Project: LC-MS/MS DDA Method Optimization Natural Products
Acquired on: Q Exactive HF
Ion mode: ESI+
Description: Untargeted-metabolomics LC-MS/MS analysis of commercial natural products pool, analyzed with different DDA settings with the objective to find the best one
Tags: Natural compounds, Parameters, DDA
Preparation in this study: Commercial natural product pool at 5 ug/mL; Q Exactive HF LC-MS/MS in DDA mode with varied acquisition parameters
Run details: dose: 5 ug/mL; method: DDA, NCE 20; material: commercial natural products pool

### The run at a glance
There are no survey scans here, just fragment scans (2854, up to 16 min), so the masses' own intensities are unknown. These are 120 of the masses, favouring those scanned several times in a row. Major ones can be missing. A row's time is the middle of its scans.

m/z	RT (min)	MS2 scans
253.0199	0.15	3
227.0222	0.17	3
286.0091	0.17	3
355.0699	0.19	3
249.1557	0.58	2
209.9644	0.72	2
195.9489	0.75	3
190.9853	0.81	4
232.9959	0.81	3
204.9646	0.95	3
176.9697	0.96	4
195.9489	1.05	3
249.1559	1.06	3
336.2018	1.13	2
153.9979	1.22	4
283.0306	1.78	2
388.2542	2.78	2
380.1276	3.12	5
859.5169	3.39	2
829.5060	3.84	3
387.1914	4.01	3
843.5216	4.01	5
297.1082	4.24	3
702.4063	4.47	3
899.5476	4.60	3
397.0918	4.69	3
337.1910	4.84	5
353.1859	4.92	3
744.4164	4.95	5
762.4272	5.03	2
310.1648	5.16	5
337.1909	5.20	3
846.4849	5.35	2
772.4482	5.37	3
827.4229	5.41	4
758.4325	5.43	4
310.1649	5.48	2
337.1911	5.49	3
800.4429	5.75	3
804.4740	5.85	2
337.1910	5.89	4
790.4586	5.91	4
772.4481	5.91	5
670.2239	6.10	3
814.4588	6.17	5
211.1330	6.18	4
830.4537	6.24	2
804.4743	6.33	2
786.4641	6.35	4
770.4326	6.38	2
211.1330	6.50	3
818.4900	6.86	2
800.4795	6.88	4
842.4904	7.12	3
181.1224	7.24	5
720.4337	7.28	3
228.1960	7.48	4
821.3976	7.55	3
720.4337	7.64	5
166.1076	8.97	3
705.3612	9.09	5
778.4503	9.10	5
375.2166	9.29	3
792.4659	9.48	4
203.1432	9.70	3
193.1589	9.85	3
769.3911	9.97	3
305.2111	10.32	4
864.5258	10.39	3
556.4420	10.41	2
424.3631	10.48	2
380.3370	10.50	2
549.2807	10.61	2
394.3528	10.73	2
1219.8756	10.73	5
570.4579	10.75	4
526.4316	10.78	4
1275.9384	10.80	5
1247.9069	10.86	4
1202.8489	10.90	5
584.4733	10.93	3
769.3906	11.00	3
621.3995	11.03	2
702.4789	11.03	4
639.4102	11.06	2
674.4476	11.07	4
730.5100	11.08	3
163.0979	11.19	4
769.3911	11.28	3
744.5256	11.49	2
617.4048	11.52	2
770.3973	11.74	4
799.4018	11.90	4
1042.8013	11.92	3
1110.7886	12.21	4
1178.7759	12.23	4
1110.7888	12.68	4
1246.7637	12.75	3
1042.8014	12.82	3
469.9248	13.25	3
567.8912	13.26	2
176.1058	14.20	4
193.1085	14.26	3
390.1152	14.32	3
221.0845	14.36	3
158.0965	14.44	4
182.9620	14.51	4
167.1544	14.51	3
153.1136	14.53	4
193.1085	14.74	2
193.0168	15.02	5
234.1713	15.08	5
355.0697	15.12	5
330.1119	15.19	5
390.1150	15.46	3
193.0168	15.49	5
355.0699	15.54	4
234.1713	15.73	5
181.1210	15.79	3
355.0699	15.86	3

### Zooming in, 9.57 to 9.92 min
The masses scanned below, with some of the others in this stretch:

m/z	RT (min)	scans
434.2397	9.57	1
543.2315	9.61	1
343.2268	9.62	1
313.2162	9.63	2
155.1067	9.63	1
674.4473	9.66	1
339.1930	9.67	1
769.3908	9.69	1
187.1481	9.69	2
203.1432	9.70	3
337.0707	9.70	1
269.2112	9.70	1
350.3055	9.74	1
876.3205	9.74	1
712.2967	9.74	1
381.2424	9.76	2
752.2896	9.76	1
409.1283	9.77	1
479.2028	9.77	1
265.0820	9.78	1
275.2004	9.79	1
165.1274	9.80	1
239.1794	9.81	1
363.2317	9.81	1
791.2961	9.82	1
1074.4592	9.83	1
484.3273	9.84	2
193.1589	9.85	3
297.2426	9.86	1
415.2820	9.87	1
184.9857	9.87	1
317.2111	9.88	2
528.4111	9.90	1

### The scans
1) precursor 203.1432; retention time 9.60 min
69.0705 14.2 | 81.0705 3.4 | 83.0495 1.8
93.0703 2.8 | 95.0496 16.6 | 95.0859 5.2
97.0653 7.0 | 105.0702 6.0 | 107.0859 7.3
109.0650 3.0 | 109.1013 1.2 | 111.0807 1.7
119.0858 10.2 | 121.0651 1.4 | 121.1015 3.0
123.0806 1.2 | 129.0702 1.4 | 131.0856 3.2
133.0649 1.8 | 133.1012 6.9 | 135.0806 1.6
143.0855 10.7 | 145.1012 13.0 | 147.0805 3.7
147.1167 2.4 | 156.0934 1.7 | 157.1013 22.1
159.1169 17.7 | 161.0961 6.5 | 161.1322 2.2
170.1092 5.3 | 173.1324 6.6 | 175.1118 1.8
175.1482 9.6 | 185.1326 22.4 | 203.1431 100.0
Ion formula C14H19O+; adduct and structure open. (p = 1.00).
Annotated peaks: 69.0705 C5H9+; 81.0705 C6H9+; 83.0495 C5H7O+; 93.0703 C7H9+; 95.0496 C6H7O+; 95.0859 C7H11+; 97.0653 C6H9O+; 105.0702 C8H9+; 107.0859 C8H11+; 109.0650 C7H9O+; 109.1013 C8H13+; 111.0807 C7H11O+; 119.0858 C9H11+; 121.0651 C8H9O+; 121.1015 C9H13+; 123.0806 C8H11O+; 129.0702 C10H9+; 131.0856 C10H11+; 133.0649 C9H9O+; 133.1012 C10H13+; 135.0806 C9H11O+; 143.0855 C11H11+; 145.1012 C11H13+; 147.0805 C10H11O+; 147.1167 C11H15+; 157.1013 C12H13+; 159.1169 C12H15+; 161.0961 C11H13O+; 161.1322 C12H17+; 170.1092 C13H14+•; 173.1324 C13H17+; 175.1118 C12H15O+; 175.1482 C13H19+; 185.1326 C14H17+; 203.1431 C14H19O+ precursor

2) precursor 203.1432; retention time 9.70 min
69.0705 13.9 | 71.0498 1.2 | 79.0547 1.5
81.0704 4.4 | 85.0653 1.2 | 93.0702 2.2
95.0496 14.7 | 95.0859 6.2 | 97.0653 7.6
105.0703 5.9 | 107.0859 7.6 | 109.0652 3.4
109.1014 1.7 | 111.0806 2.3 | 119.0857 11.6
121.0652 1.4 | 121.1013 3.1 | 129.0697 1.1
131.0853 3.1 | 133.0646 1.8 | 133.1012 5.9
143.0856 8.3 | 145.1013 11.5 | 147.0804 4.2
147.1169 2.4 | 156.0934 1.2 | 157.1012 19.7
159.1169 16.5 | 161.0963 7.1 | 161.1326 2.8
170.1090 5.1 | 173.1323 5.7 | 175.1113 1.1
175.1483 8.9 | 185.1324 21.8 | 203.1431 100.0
Ion formula C14H19O+; adduct and structure open. (p = 1.00).
Annotated peaks: 69.0705 C5H9+; 71.0498 C4H7O+; 79.0547 C6H7+; 81.0704 C6H9+; 85.0653 C5H9O+; 93.0702 C7H9+; 95.0496 C6H7O+; 95.0859 C7H11+; 97.0653 C6H9O+; 105.0703 C8H9+; 107.0859 C8H11+; 109.0652 C7H9O+; 109.1014 C8H13+; 111.0806 C7H11O+; 119.0857 C9H11+; 121.0652 C8H9O+; 121.1013 C9H13+; 129.0697 C10H9+; 131.0853 C10H11+; 133.0646 C9H9O+; 133.1012 C10H13+; 143.0856 C11H11+; 145.1013 C11H13+; 147.0804 C10H11O+; 147.1169 C11H15+; 157.1012 C12H13+; 159.1169 C12H15+; 161.0963 C11H13O+; 161.1326 C12H17+; 170.1090 C13H14+•; 173.1323 C13H17+; 175.1113 C12H15O+; 175.1483 C13H19+; 185.1324 C14H17+; 203.1431 C14H19O+ precursor

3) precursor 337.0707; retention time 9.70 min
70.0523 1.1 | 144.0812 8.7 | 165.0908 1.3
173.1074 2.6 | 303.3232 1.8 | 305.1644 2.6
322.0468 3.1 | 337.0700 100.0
Small ions: 173.1074 C11H13N2+, 144.0812 C10H10N+.

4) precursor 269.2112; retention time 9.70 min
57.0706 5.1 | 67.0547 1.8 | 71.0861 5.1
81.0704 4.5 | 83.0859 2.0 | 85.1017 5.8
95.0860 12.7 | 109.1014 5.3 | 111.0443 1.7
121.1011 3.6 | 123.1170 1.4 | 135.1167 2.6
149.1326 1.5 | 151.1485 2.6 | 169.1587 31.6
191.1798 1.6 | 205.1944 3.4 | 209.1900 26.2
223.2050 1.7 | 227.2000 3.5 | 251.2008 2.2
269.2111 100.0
Ion formula C16H29O3+; adduct and structure open. (p = 1.00).
Annotated peaks: 57.0706 C4H9+; 67.0547 C5H7+; 71.0861 C5H11+; 81.0704 C6H9+; 83.0859 C6H11+; 85.1017 C6H13+; 95.0860 C7H11+; 109.1014 C8H13+; 111.0443 C6H7O2+; 121.1011 C9H13+; 123.1170 C9H15+; 135.1167 C10H15+; 149.1326 C11H17+; 151.1485 C11H19+; 169.1587 C11H21O+; 191.1798 C14H23+; 205.1944 C15H25+; 209.1900 C14H25O+; 223.2050 C15H27O+; 227.2000 C14H27O2+; 251.2008 C16H27O2+; 269.2111 C16H29O3+ precursor

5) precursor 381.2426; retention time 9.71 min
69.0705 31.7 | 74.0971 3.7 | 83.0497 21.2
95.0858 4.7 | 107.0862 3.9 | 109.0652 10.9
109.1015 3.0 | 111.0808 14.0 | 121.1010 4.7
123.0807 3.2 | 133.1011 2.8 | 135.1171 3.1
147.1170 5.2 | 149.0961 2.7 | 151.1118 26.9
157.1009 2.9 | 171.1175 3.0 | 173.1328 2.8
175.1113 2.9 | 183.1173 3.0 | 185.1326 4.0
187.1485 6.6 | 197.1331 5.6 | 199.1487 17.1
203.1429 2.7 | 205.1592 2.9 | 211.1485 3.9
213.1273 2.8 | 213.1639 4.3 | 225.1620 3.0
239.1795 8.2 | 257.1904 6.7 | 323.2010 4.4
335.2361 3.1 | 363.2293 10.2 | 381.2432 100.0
Ion formula C25H33O3+; adduct and structure open. (p = 0.99).
Annotated peaks: 69.0705 C5H9+; 83.0497 C5H7O+; 95.0858 C7H11+; 107.0862 C8H11+; 109.0652 C7H9O+; 109.1015 C8H13+; 111.0808 C7H11O+; 121.1010 C9H13+; 123.0807 C8H11O+; 133.1011 C10H13+; 135.1171 C10H15+; 147.1170 C11H15+; 149.0961 C10H13O+; 151.1118 C10H15O+; 157.1009 C12H13+; 171.1175 C13H15+; 173.1328 C13H17+; 175.1113 C12H15O+; 183.1173 C14H15+; 185.1326 C14H17+; 187.1485 C14H19+; 197.1331 C15H17+; 199.1487 C15H19+; 203.1429 C14H19O+; 205.1592 C14H21O+; 211.1485 C16H19+; 213.1273 C15H17O+; 213.1639 C16H21+; 239.1795 C18H23+; 257.1904 C18H25O+; 323.2010 C22H27O2+; 381.2432 C25H33O3+ precursor

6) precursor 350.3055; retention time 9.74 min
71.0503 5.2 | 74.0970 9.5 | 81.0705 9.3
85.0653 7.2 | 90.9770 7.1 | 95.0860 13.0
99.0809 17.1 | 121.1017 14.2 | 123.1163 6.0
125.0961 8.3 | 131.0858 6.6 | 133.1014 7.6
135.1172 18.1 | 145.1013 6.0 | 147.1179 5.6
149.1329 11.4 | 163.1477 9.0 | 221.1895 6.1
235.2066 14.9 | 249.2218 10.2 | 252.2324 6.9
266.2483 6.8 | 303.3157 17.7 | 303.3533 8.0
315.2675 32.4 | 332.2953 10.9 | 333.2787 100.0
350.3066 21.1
Ion formula C22H40NO2+; adduct and structure open. (p = 0.99).
Annotated peaks: 74.0970 C4H12N+; 81.0705 C6H9+; 85.0653 C5H9O+; 95.0860 C7H11+; 99.0809 C6H11O+; 121.1017 C9H13+; 123.1163 C9H15+; 125.0961 C8H13O+; 131.0858 C10H11+; 133.1014 C10H13+; 135.1172 C10H15+; 145.1013 C11H13+; 149.1329 C11H17+; 163.1477 C12H19+; 221.1895 C15H25O+; 235.2066 C16H27O+; 249.2218 C17H29O+; 252.2324 C16H30NO+; 266.2483 C17H32NO+; 315.2675 C22H35O+; 332.2953 C22H38NO+; 333.2787 C22H37O2+; 350.3066 C22H40NO2+ precursor

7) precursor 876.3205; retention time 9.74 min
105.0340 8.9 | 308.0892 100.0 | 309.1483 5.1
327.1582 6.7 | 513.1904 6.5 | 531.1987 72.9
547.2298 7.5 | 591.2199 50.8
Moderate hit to Paclitaxel, c1(C(=O)NC(c2ccccc2)C(O)C(=O)OC2CC3(O)C(OC(=O)c4ccccc4)C4C5(OC(C)=O)COC5CC(O)C4(C)C(=O)C(OC(C)=O)C(=C2C)C3(C)C)ccccc1; C47H51NO14 as [M+Na]+. The formula is firmer than the structure. The spectrum does not separate it from Taxol (CC(=O)OC1=C2C(C)C(OC(=O)C(O)C(NC(=O)c3ccccc3)c3ccccc3)CC(O)(C(OC(=O)c3ccccc3)C3C4(OC(C)=O)COC4CC(O)C3(C)C1=O)C2(C)C).
Annotated peaks: 105.0340 C7H5O+; 308.0892 C16H15NNaO4+; 309.1483 C20H21O3+; 531.1987 C29H32NaO8+; 547.2298 C30H36NaO8+; 591.2199 C31H36NaO10+

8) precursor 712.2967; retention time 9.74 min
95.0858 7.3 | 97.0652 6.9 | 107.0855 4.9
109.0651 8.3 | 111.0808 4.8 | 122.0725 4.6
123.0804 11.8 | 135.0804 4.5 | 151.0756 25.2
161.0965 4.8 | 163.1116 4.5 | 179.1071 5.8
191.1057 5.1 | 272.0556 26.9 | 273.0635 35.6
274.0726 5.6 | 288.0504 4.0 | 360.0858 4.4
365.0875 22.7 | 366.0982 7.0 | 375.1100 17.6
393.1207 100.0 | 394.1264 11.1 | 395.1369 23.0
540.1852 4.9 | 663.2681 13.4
Tentatively Rifamycin R, COC1C=COC2(C)Oc3c(C)c(O)c4c(c3C2=O)C(=O)C=C(NC(=O)C(CO)=CC=CC(C)C(O)C(C)C(O)C(C)C(OC(C)=O)C1C)C4=O or a related isomer (C37H45NO13, [M+H]+). (p = 0.52).
Annotated peaks: 95.0858 C7H11+; 97.0652 C6H9O+; 107.0855 C8H11+; 109.0651 C7H9O+; 111.0808 C7H11O+; 123.0804 C8H11O+; 135.0804 C9H11O+; 151.0756 C9H11O2+; 161.0965 C11H13O+; 163.1116 C11H15O+; 179.1071 C11H15O2+; 272.0556 C14H10NO5+; 273.0635 C14H11NO5+•; 288.0504 C14H10NO6+; 360.0858 C21H14NO5+; 365.0875 C17H17O9+; 366.0982 C20H16NO6+; 375.1100 C22H17NO5+•; 393.1207 C22H19NO6+•; 395.1369 C22H21NO6+•; 540.1852 C28H30NO10+; 663.2681 C36H41NO11+•

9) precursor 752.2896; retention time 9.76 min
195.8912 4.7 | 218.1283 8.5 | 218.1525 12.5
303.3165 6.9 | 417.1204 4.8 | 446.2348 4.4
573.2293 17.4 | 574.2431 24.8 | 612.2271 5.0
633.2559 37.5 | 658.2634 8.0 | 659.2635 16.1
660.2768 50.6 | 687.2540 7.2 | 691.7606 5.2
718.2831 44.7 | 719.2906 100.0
Ion formula C37H47NNaO14+; adduct and structure open. This scan alone may not settle the call.

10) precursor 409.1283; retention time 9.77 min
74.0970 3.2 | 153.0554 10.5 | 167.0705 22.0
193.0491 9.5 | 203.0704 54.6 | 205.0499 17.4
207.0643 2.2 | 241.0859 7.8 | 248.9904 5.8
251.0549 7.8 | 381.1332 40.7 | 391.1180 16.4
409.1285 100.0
Ion formula C23H21O7+; adduct and structure open. (p = 1.00).
Annotated peaks: 153.0554 C8H9O3+; 167.0705 C9H11O3+; 193.0491 C10H9O4+; 203.0704 C12H11O3+; 205.0499 C11H9O4+; 241.0859 C15H13O3+; 251.0549 C12H11O6+; 381.1332 C22H21O6+; 391.1180 C23H19O6+; 409.1285 C23H21O7+ precursor

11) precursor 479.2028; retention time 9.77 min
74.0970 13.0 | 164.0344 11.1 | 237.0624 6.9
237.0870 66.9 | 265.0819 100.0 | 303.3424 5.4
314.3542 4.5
Tentatively Antimycin A6a, CCC1C(=O)OC(C)C(NC(=O)c2cccc(NC=O)c2O)C(=O)OC(C)C1OC(=O)C(C)C or a related isomer (C23H30N2O9, [M+H]+). (p = 0.52).
Candidates for C23H30N2O9 [M+H]+, with the chance of each: Antimycin A6a, CCC1C(=O)OC(C)C(NC(=O)c2cccc(NC=O)c2O)C(=O)OC(C)C1OC(=O)C(C)C, p=0.18; CCCC(=O)OC1C(C)OC(=O)C(NC(=O)c2cccc(NC=O)c2O)C(C)OC(=O)C1CC, p=0.10; CC(C)CC(=O)OC1C(C)OC(=O)C(NC(=O)c2cccc(NC=O)c2O)C(C)OC(=O)C1C, p=0.04; CCC1C(=O)OC(C)C(NC(=O)c2cccc(NC=O)c2O)C(=O)OC(C)C1CCCC(=O)O, p=0.04; CCCCC1C(=O)OC(C)C(NC(=O)c2cccc(NC=O)c2O)C(=O)OC(C)C1OC(C)=O, p=0.03; not listed, p=0.61
Annotated peaks: 74.0970 C4H12N+; 164.0344 C8H6NO3+; 237.0870 C11H13N2O4+; 265.0819 C12H13N2O5+

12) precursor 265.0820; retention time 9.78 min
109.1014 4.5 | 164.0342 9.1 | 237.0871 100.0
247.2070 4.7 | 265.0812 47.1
Best ion formula, uncertain: C12H13N2O5+. (p = 0.53).
Annotated peaks: 164.0342 C8H6NO3+; 237.0871 C11H13N2O4+; 265.0812 C12H13N2O5+ precursor

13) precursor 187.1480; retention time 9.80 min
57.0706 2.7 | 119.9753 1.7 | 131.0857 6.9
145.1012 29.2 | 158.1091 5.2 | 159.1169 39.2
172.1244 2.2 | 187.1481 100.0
Ion formula C14H19+; adduct and structure open. (p = 0.99).
Annotated peaks: 57.0706 C4H9+; 131.0857 C10H11+; 145.1012 C11H13+; 158.1091 C12H14+•; 159.1169 C12H15+; 187.1481 C14H19+ precursor

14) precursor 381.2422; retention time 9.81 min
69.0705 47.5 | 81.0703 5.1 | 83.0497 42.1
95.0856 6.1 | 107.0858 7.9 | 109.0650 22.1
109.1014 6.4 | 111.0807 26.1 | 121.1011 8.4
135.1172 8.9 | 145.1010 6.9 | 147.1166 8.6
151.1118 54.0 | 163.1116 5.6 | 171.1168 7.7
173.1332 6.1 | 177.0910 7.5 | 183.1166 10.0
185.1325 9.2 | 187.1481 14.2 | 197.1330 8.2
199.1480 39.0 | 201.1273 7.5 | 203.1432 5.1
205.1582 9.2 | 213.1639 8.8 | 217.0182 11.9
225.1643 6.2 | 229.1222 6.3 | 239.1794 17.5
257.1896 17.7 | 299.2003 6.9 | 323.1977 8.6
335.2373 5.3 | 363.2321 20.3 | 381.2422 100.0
Ion formula C25H33O3+; adduct and structure open. (p = 0.99).
Annotated peaks: 69.0705 C5H9+; 81.0703 C6H9+; 83.0497 C5H7O+; 95.0856 C7H11+; 107.0858 C8H11+; 109.0650 C7H9O+; 109.1014 C8H13+; 111.0807 C7H11O+; 121.1011 C9H13+; 135.1172 C10H15+; 145.1010 C11H13+; 147.1166 C11H15+; 151.1118 C10H15O+; 163.1116 C11H15O+; 171.1168 C13H15+; 173.1332 C13H17+; 177.0910 C11H13O2+; 183.1166 C14H15+; 185.1325 C14H17+; 187.1481 C14H19+; 197.1330 C15H17+; 199.1480 C15H19+; 201.1273 C14H17O+; 203.1432 C14H19O+; 205.1582 C14H21O+; 213.1639 C16H21+; 225.1643 C17H21+; 229.1222 C15H17O2+; 239.1794 C18H23+; 257.1896 C18H25O+; 299.2003 C20H27O2+; 335.2373 C24H31O+; 363.2321 C25H31O2+; 381.2422 C25H33O3+ precursor

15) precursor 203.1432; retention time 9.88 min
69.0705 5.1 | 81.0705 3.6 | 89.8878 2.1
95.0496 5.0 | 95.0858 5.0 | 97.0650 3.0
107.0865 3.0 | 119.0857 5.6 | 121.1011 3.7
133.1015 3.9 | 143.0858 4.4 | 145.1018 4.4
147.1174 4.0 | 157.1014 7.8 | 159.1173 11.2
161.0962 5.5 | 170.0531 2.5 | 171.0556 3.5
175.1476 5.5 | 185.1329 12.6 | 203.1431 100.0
Ion formula C14H19O+; adduct and structure open. (p = 1.00).
Annotated peaks: 69.0705 C5H9+; 81.0705 C6H9+; 95.0496 C6H7O+; 95.0858 C7H11+; 97.0650 C6H9O+; 107.0865 C8H11+; 119.0857 C9H11+; 121.1011 C9H13+; 133.1015 C10H13+; 143.0858 C11H11+; 145.1018 C11H13+; 147.1174 C11H15+; 157.1014 C12H13+; 159.1173 C12H15+; 161.0962 C11H13O+; 175.1476 C13H19+; 185.1329 C14H17+; 203.1431 C14H19O+ precursor

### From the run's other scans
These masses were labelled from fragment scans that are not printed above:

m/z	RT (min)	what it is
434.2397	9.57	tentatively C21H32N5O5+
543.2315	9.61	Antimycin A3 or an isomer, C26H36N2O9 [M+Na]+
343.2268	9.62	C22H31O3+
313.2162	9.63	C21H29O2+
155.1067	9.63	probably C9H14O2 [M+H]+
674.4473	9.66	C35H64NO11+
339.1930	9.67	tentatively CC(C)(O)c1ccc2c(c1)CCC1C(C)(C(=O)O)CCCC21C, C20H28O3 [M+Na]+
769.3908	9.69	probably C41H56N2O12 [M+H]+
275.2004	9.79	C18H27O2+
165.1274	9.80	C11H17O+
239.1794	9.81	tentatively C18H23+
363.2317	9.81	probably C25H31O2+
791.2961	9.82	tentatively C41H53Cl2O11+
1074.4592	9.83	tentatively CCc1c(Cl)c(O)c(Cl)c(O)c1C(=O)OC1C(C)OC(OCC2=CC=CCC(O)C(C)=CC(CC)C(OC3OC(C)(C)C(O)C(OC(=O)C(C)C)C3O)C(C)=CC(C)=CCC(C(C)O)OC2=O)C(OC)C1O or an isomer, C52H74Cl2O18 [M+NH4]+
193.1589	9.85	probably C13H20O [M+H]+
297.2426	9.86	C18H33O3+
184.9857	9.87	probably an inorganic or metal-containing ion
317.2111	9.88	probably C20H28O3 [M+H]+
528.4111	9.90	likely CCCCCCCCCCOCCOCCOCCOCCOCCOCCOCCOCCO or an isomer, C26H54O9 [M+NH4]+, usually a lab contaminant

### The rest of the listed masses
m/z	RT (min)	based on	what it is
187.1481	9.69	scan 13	C14H19+
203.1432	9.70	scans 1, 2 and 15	C14H19O+
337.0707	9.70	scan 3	unknown
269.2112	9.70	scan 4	C16H29O3+
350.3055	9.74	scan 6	C22H40NO2+
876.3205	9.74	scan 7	tentatively Paclitaxel or an isomer, C47H51NO14 [M+Na]+
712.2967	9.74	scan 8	tentatively Rifamycin R or an isomer, C37H45NO13 [M+H]+
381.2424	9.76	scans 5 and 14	C25H33O3+
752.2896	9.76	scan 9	probably C37H47NNaO14+
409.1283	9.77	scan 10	C23H21O7+
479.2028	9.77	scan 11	tentatively Antimycin A6a or an isomer, C23H30N2O9 [M+H]+
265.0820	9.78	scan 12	tentatively C12H13N2O5+
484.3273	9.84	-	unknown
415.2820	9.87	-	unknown